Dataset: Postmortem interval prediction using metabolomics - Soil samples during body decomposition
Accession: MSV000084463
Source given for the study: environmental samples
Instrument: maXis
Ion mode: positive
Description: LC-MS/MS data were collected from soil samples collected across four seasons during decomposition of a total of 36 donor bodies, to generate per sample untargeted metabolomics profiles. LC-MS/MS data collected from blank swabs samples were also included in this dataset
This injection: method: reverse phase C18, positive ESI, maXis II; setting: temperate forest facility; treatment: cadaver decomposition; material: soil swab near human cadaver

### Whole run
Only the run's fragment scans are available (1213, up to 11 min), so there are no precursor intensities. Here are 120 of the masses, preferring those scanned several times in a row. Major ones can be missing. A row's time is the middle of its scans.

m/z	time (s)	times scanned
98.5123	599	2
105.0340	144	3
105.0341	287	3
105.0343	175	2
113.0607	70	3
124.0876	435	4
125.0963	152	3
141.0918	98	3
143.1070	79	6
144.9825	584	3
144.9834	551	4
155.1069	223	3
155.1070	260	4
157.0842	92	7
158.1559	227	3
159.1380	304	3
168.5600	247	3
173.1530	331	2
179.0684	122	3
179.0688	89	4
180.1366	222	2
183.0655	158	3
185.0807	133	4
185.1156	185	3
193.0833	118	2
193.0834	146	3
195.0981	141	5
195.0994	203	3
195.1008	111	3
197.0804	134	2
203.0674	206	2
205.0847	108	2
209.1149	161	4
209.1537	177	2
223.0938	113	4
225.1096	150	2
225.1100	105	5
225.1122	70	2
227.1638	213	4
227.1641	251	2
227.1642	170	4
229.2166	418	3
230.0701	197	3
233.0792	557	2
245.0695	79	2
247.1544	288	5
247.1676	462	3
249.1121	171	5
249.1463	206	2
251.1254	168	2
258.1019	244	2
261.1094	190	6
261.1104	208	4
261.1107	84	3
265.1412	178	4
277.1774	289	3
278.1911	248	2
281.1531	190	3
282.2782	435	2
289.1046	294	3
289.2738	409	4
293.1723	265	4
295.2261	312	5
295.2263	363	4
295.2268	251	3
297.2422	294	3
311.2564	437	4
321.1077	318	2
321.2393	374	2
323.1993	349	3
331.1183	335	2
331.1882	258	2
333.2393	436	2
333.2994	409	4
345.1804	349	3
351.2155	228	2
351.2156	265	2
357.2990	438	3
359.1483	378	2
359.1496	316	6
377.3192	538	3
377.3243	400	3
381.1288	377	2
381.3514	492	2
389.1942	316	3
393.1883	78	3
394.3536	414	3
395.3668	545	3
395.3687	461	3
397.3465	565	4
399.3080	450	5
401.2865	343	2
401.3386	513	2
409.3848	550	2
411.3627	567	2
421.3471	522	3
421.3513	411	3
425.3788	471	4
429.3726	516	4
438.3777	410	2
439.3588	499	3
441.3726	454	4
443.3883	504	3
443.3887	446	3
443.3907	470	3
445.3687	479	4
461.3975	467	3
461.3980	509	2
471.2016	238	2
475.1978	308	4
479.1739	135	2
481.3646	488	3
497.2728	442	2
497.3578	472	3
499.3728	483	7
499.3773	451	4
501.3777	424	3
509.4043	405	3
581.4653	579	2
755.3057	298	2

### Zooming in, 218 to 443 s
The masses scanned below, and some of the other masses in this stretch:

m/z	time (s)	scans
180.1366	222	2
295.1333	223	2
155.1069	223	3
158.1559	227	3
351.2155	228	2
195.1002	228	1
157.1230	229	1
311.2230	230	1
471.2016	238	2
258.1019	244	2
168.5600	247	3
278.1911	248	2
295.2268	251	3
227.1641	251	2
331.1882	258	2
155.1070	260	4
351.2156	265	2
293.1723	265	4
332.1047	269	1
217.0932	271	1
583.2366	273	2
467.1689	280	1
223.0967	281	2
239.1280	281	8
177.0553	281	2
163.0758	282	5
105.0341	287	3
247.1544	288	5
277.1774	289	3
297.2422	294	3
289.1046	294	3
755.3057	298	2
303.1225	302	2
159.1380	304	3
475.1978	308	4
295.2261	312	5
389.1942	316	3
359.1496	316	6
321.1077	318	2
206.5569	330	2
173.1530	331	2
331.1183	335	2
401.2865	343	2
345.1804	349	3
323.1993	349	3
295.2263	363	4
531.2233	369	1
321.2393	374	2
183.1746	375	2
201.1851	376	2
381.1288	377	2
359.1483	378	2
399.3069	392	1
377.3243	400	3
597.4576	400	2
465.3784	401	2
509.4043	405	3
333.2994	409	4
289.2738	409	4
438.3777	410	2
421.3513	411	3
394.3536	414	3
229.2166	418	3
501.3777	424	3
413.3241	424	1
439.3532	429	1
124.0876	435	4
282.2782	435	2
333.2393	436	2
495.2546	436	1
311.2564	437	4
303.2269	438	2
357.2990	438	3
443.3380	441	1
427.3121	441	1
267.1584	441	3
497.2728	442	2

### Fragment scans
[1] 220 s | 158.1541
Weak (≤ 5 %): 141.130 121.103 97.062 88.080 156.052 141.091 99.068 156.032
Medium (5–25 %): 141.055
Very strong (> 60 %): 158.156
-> Ion formula probably C9H20NO+. A better scan would help confirm this.

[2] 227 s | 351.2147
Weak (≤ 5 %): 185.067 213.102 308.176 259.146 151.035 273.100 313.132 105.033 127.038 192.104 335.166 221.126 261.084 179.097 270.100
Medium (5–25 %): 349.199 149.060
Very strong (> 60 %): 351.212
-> Ion formula probably C18H32NaO5+. A better scan would help confirm this.

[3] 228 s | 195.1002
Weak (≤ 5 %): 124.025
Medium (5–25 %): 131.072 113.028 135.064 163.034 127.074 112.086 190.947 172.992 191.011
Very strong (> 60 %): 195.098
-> Ion formula probably C9H16NaO3+. Another ion of the same compound would help confirm this.

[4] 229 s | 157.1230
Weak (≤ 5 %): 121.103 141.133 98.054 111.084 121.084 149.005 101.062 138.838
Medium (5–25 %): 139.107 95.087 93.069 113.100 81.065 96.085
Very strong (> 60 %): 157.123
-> Ion formula C9H17O2+; adduct and structure open. A better scan would help confirm this.

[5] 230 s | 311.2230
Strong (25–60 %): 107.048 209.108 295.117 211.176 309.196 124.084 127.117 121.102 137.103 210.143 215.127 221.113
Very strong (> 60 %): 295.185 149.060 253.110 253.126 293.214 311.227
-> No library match. No confident formula. Losses from the precursor: H2O to 293.214. Low-mass fragments fit 121.102 C9H13+.

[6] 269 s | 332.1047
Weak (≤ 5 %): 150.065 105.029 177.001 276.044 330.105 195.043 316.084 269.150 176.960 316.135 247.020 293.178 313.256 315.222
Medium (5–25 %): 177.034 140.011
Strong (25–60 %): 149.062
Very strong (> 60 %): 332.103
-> Ion formula probably C12H24NNaO4PS+. Another ion of the same compound would help confirm this.

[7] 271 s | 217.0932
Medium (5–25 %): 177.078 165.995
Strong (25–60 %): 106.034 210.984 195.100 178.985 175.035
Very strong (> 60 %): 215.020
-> Ion formula probably C8H19NaO3P+. Another ion of the same compound would help confirm this.

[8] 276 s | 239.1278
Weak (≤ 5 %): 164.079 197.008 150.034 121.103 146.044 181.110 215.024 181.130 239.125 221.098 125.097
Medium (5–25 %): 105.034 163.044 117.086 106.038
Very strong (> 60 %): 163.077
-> Likely formula C13H18O4 ([M+H]+, ion C13H19O4+). A better scan would help confirm this.
Chance of each structure for C13H18O4 [M+H]+: 0.17 1-(2-hydroxypropoxy)propan-2-yl benzoate, CC(O)COCC(C)OC(=O)c1ccccc1; 0.08 1-(1-hydroxypropan-2-yloxy)propan-2-yl benzoate, CC(CO)OCC(C)OC(=O)c1ccccc1; 0.08 2-(2-hydroxypropoxy)propyl benzoate, CC(O)COC(C)COC(=O)c1ccccc1; 0.05 3-(3-hydroxypropoxy)propyl benzoate, O=C(OCCCOCCCO)c1ccccc1; 0.04 2-(1-hydroxypropan-2-yloxy)propyl benzoate, CC(CO)OC(C)COC(=O)c1ccccc1; 0.58 other
Peak assignments: 105.034 C7H5O+; 163.077 C10H11O2+ (loss of C3H8O2); 239.125 C13H19O4+ precursor

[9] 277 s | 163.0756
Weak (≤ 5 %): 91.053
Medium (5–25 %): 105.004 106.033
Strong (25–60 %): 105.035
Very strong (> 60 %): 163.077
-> Likely formula C10H10O2 ([M+H]+, ion C10H11O2+).
Chance of each structure for C10H10O2 [M+H]+: 0.18 Benzoylacetone, CC(=O)CC(=O)c1ccccc1; 0.14 Allyl benzoate, C=CCOC(=O)c1ccccc1; 0.13 6-(furan-2-yl)hex-5-yn-2-one, CC(=O)CCC#Cc1ccco1; 0.12 3-methyl-2,4-benzodioxepine, CC1OC=c2ccccc2=CO1; 0.06 1-(7-methoxycyclohepta-1,3,4,6-tetraen-1-yl)ethanone, COC1=CC=C=CC=C1C(C)=O; 0.37 other
Peak assignments: 91.053 C7H7+ (loss of C3H4O2); 105.035 C7H5O+ (loss of C3H6O); 163.077 C10H11O2+ precursor

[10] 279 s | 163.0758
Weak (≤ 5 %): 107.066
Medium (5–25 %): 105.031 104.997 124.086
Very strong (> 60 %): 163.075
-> Ion formula C10H11O2+; adduct and structure open. A better scan would help confirm this.

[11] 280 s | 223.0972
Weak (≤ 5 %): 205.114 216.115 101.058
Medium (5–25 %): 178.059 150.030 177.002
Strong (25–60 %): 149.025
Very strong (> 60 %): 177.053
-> [M+H]+ of C12H14O4: Diethyl phthalate, CCOC(=O)c1ccccc1C(=O)OCC.
Chance of each structure for C12H14O4 [M+H]+: 0.94 Diethyl phthalate, CCOC(=O)c1ccccc1C(=O)OCC; 0.06 other
Peak assignments: 149.025 C8H5O3+ (loss of C4H10O); 177.053 C10H9O3+ (loss of C2H6O)

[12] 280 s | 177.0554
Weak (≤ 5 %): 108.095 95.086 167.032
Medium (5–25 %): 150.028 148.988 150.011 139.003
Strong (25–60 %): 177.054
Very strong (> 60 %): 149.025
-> Likely Monoethyl phthalate, CCOC(=O)c1ccccc1C(=O)O (C10H10O4, [M+H-H2O]+). A better scan would help confirm this.
Chance of each structure for C10H10O4 [M+H-H2O]+: 0.87 Monoethyl phthalate, CCOC(=O)c1ccccc1C(=O)O; 0.13 other
Peak assignments: 149.025 C8H5O3+ (loss of C2H4); 177.054 C10H9O3+ precursor

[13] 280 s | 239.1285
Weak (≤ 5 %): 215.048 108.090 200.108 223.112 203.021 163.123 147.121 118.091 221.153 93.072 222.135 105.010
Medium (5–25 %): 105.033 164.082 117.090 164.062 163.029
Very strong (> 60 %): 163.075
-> Likely formula C13H18O4 ([M+H]+, ion C13H19O4+). Class: Benzene and substituted derivatives. A better scan would help confirm this.
Peak assignments: 105.033 C7H5O+; 117.090 C6H13O2+; 163.075 C10H11O2+ (loss of C3H8O2)

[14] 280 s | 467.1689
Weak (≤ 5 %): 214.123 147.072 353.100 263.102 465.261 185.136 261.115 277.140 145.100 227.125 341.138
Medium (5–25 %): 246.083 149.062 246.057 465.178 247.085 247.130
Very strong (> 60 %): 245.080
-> Comes out with scan 11, and the two masses fit one molecule, C12H14O4, as [M+H]+ there and [2M+Na]+ here. Likely Diethyl phthalate, CCOC(=O)c1ccccc1C(=O)OCC (C12H14O4, [2M+Na]+). Another ion of the same compound would help confirm this.

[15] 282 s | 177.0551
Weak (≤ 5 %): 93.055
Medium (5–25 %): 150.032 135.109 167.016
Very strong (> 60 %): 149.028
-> Ion formula C10H9O3+; adduct and structure open. A better scan would help confirm this.

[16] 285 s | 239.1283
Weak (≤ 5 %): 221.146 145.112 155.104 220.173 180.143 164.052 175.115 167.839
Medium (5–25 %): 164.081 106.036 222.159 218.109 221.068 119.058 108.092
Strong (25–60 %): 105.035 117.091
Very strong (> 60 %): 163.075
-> Likely formula C13H18O4 ([M+H]+, ion C13H19O4+). Class: Benzene and substituted derivatives. A better scan would help confirm this.
Chance of each structure for C13H18O4 [M+H]+: 0.29 1-(2-hydroxypropoxy)propan-2-yl benzoate, CC(O)COCC(C)OC(=O)c1ccccc1; 0.06 1-(1-hydroxypropan-2-yloxy)propan-2-yl benzoate, CC(CO)OCC(C)OC(=O)c1ccccc1; 0.65 other
Peak assignments: 105.035 C7H5O+; 117.091 C6H13O2+; 163.075 C10H11O2+ (loss of C3H8O2)

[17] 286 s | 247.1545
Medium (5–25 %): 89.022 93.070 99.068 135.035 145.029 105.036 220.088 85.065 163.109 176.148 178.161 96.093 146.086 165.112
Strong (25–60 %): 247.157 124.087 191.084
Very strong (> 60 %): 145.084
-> Likely formula C12H22O5 ([M+H]+, ion C12H23O5+). A better scan would help confirm this.
Chance of each structure for C12H22O5 [M+H]+: 0.15 dibutyl (s)-malate, CCCCOC(=O)CC(O)C(=O)OCCCC; 0.05 butyl 2-(2-butoxy-2-oxoethoxy)acetate, CCCCOC(=O)COCC(=O)OCCCC; 0.80 other
Peak assignments: 85.065 C5H9O+; 89.022 C3H5O3+; 93.070 C7H9+; 145.084 C7H13O3+; 165.112 C7H17O4+ (loss of C5H6O); 247.157 C12H23O5+ precursor

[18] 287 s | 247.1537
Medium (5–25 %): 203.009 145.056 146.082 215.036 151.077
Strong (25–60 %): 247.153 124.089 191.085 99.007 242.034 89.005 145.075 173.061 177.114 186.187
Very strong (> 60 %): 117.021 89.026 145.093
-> Ion formula probably C12H23O5+. A better scan would help confirm this. Much of the strong signal is not assigned to this ion.

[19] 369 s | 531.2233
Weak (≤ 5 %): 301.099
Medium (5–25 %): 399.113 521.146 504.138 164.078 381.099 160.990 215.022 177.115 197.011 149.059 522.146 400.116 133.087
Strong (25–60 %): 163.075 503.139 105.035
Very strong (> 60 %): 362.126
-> Ion formula probably C28H35O10+. Much of the strong signal is not assigned to this ion.

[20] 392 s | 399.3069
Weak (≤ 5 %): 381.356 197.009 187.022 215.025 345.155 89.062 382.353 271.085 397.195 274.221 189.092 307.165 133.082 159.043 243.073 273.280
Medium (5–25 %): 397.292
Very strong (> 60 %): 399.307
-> Ion formula probably C21H44NaO5+. Another ion of the same compound would help confirm this.

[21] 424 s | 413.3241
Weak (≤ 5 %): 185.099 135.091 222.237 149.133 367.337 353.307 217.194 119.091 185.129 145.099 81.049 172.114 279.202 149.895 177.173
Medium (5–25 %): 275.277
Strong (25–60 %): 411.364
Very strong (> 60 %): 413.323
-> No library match. No confident formula. Low-mass fragments fit 149.133 C11H17+.

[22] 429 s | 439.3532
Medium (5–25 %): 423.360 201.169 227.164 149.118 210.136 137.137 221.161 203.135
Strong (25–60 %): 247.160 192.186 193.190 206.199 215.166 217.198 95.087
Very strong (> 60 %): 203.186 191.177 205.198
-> Ion formula probably C30H47O2+. A better scan would help confirm this. Much of the strong signal is not assigned to this ion.

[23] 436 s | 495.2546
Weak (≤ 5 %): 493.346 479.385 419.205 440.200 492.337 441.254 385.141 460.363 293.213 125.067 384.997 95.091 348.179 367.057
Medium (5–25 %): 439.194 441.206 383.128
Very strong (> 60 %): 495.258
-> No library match. No confident formula. Losses from the precursor: C4H8 to 439.194.

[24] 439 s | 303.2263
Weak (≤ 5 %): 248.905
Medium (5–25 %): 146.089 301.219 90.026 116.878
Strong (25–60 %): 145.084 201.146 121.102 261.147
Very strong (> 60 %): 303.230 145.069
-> Ion formula probably C18H32NaO2+. Another ion of the same compound would help confirm this. Much of the strong signal is not assigned to this ion.

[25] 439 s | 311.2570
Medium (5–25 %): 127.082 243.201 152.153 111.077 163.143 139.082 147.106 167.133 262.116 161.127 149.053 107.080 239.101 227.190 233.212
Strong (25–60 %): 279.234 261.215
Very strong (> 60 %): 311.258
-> Ion formula probably C19H35O3+. Much of the strong signal is not assigned to this ion.

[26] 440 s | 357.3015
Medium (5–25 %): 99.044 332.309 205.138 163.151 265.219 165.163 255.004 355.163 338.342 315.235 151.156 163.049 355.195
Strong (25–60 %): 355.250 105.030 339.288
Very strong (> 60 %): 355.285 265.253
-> Ion formula C21H41O4+; adduct and structure open. A better scan would help confirm this.

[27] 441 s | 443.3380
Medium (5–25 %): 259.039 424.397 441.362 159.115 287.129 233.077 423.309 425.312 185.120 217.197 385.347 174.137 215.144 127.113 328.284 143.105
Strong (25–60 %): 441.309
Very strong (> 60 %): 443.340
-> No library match. No confident formula. Low-mass fragments fit 127.113 C8H15O+.

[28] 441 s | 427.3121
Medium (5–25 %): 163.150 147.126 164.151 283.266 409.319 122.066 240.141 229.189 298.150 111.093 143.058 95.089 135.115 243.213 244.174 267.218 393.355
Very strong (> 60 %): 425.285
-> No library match. No confident formula. Low-mass fragments fit 163.150 C12H19+, 147.126 C5H15N4O+, 111.093 C6H11N2+.

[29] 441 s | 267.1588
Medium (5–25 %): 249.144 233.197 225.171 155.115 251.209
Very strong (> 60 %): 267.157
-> Ion formula probably C15H23O4+. A better scan would help confirm this.

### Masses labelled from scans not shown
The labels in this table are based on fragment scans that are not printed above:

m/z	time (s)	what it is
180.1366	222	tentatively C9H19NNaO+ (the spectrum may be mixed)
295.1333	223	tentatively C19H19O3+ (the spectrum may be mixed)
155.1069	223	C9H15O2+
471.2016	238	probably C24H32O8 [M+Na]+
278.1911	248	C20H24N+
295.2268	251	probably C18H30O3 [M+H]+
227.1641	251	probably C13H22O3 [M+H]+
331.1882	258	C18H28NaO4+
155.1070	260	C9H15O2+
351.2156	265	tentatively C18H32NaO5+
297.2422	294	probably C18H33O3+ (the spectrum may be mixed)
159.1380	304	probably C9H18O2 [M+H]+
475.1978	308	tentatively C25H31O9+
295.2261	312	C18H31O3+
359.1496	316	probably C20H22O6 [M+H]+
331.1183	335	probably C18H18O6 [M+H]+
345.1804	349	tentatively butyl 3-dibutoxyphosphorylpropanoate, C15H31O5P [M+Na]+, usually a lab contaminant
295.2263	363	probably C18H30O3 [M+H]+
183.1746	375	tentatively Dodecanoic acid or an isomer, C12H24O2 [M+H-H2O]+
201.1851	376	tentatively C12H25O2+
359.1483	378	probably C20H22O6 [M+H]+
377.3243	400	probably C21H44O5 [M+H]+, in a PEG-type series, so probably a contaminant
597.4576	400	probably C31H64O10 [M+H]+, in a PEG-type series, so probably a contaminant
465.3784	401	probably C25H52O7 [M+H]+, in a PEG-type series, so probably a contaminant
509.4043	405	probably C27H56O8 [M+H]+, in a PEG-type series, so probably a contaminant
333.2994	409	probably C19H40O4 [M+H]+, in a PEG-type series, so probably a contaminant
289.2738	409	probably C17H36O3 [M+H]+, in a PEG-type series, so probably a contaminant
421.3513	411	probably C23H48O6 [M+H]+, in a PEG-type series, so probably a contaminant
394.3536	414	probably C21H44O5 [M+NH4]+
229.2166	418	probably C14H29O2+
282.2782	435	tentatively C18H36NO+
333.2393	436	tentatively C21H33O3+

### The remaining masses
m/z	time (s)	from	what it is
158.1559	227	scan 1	tentatively C9H20NO+
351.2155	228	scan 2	tentatively C18H32NaO5+
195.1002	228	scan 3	tentatively C9H16NaO3+
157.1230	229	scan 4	probably C9H17O2+
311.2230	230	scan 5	not assigned
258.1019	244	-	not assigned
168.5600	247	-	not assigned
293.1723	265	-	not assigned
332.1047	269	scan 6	tentatively C12H24NNaO4PS+
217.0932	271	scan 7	tentatively C8H19NaO3P+
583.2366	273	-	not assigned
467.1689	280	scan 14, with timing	probably [2M+Na]+ of the molecule that gives 223.0967 (Diethyl phthalate), usually a lab contaminant
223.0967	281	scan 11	Diethyl phthalate, C12H14O4 [M+H]+, usually a lab contaminant
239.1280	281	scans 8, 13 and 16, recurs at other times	probably C13H18O4 [M+H]+ (perhaps background, or a peak's tail)
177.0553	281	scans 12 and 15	likely Monoethyl phthalate, C10H10O4 [M+H-H2O]+, usually a lab contaminant
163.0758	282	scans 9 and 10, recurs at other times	probably C10H10O2 [M+H]+ (perhaps background, or a peak's tail)
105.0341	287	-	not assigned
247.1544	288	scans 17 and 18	probably C12H22O5 [M+H]+
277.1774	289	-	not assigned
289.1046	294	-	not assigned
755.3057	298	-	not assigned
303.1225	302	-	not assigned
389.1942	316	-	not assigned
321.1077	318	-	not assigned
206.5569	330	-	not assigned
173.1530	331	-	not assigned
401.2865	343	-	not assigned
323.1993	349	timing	probably [M+H]+ of the molecule that gives 345.1804 (tentatively butyl 3-dibutoxyphosphorylpropanoate), usually a lab contaminant
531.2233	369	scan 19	tentatively C28H35O10+ (the spectrum may be mixed)
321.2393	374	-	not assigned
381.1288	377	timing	probably [M+Na]+ of the molecule that gives 359.1483 (C20H22O6)
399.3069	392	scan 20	tentatively C21H44NaO5+
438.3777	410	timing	probably [M+NH4]+ of the molecule that gives 421.3513 (C23H48O6), in a PEG-type series, so probably a contaminant
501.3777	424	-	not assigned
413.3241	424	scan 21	not assigned
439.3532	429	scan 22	tentatively C30H47O2+ (the spectrum may be mixed)
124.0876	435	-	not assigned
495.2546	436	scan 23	not assigned
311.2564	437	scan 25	tentatively C19H35O3+ (the spectrum may be mixed)
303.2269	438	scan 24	tentatively C18H32NaO2+ (the spectrum may be mixed)
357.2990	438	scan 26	probably C21H41O4+
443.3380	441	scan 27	not assigned
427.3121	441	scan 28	not assigned
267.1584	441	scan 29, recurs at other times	tentatively C15H23O4+ (perhaps background, or a peak's tail)
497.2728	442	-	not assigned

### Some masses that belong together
- At 281 s, 2 masses probably come from one molecule, Diethyl phthalate (C12H14O4), usually a lab contaminant: 223.0967 [M+H]+ and 467.1689 [2M+Na]+.
- At 349 s, 2 masses probably come from one molecule, tentatively butyl 3-dibutoxyphosphorylpropanoate (C15H31O5P), usually a lab contaminant: 345.1804 [M+Na]+ and 323.1993 [M+H]+.
- At 378 s, 2 masses probably come from one molecule, C20H22O6: 359.1483 [M+H]+ and 381.1288 [M+Na]+.
- At 411 s, 2 masses probably come from one molecule, C23H48O6, in a PEG-type series, so probably a contaminant: 421.3513 [M+H]+ and 438.3777 [M+NH4]+.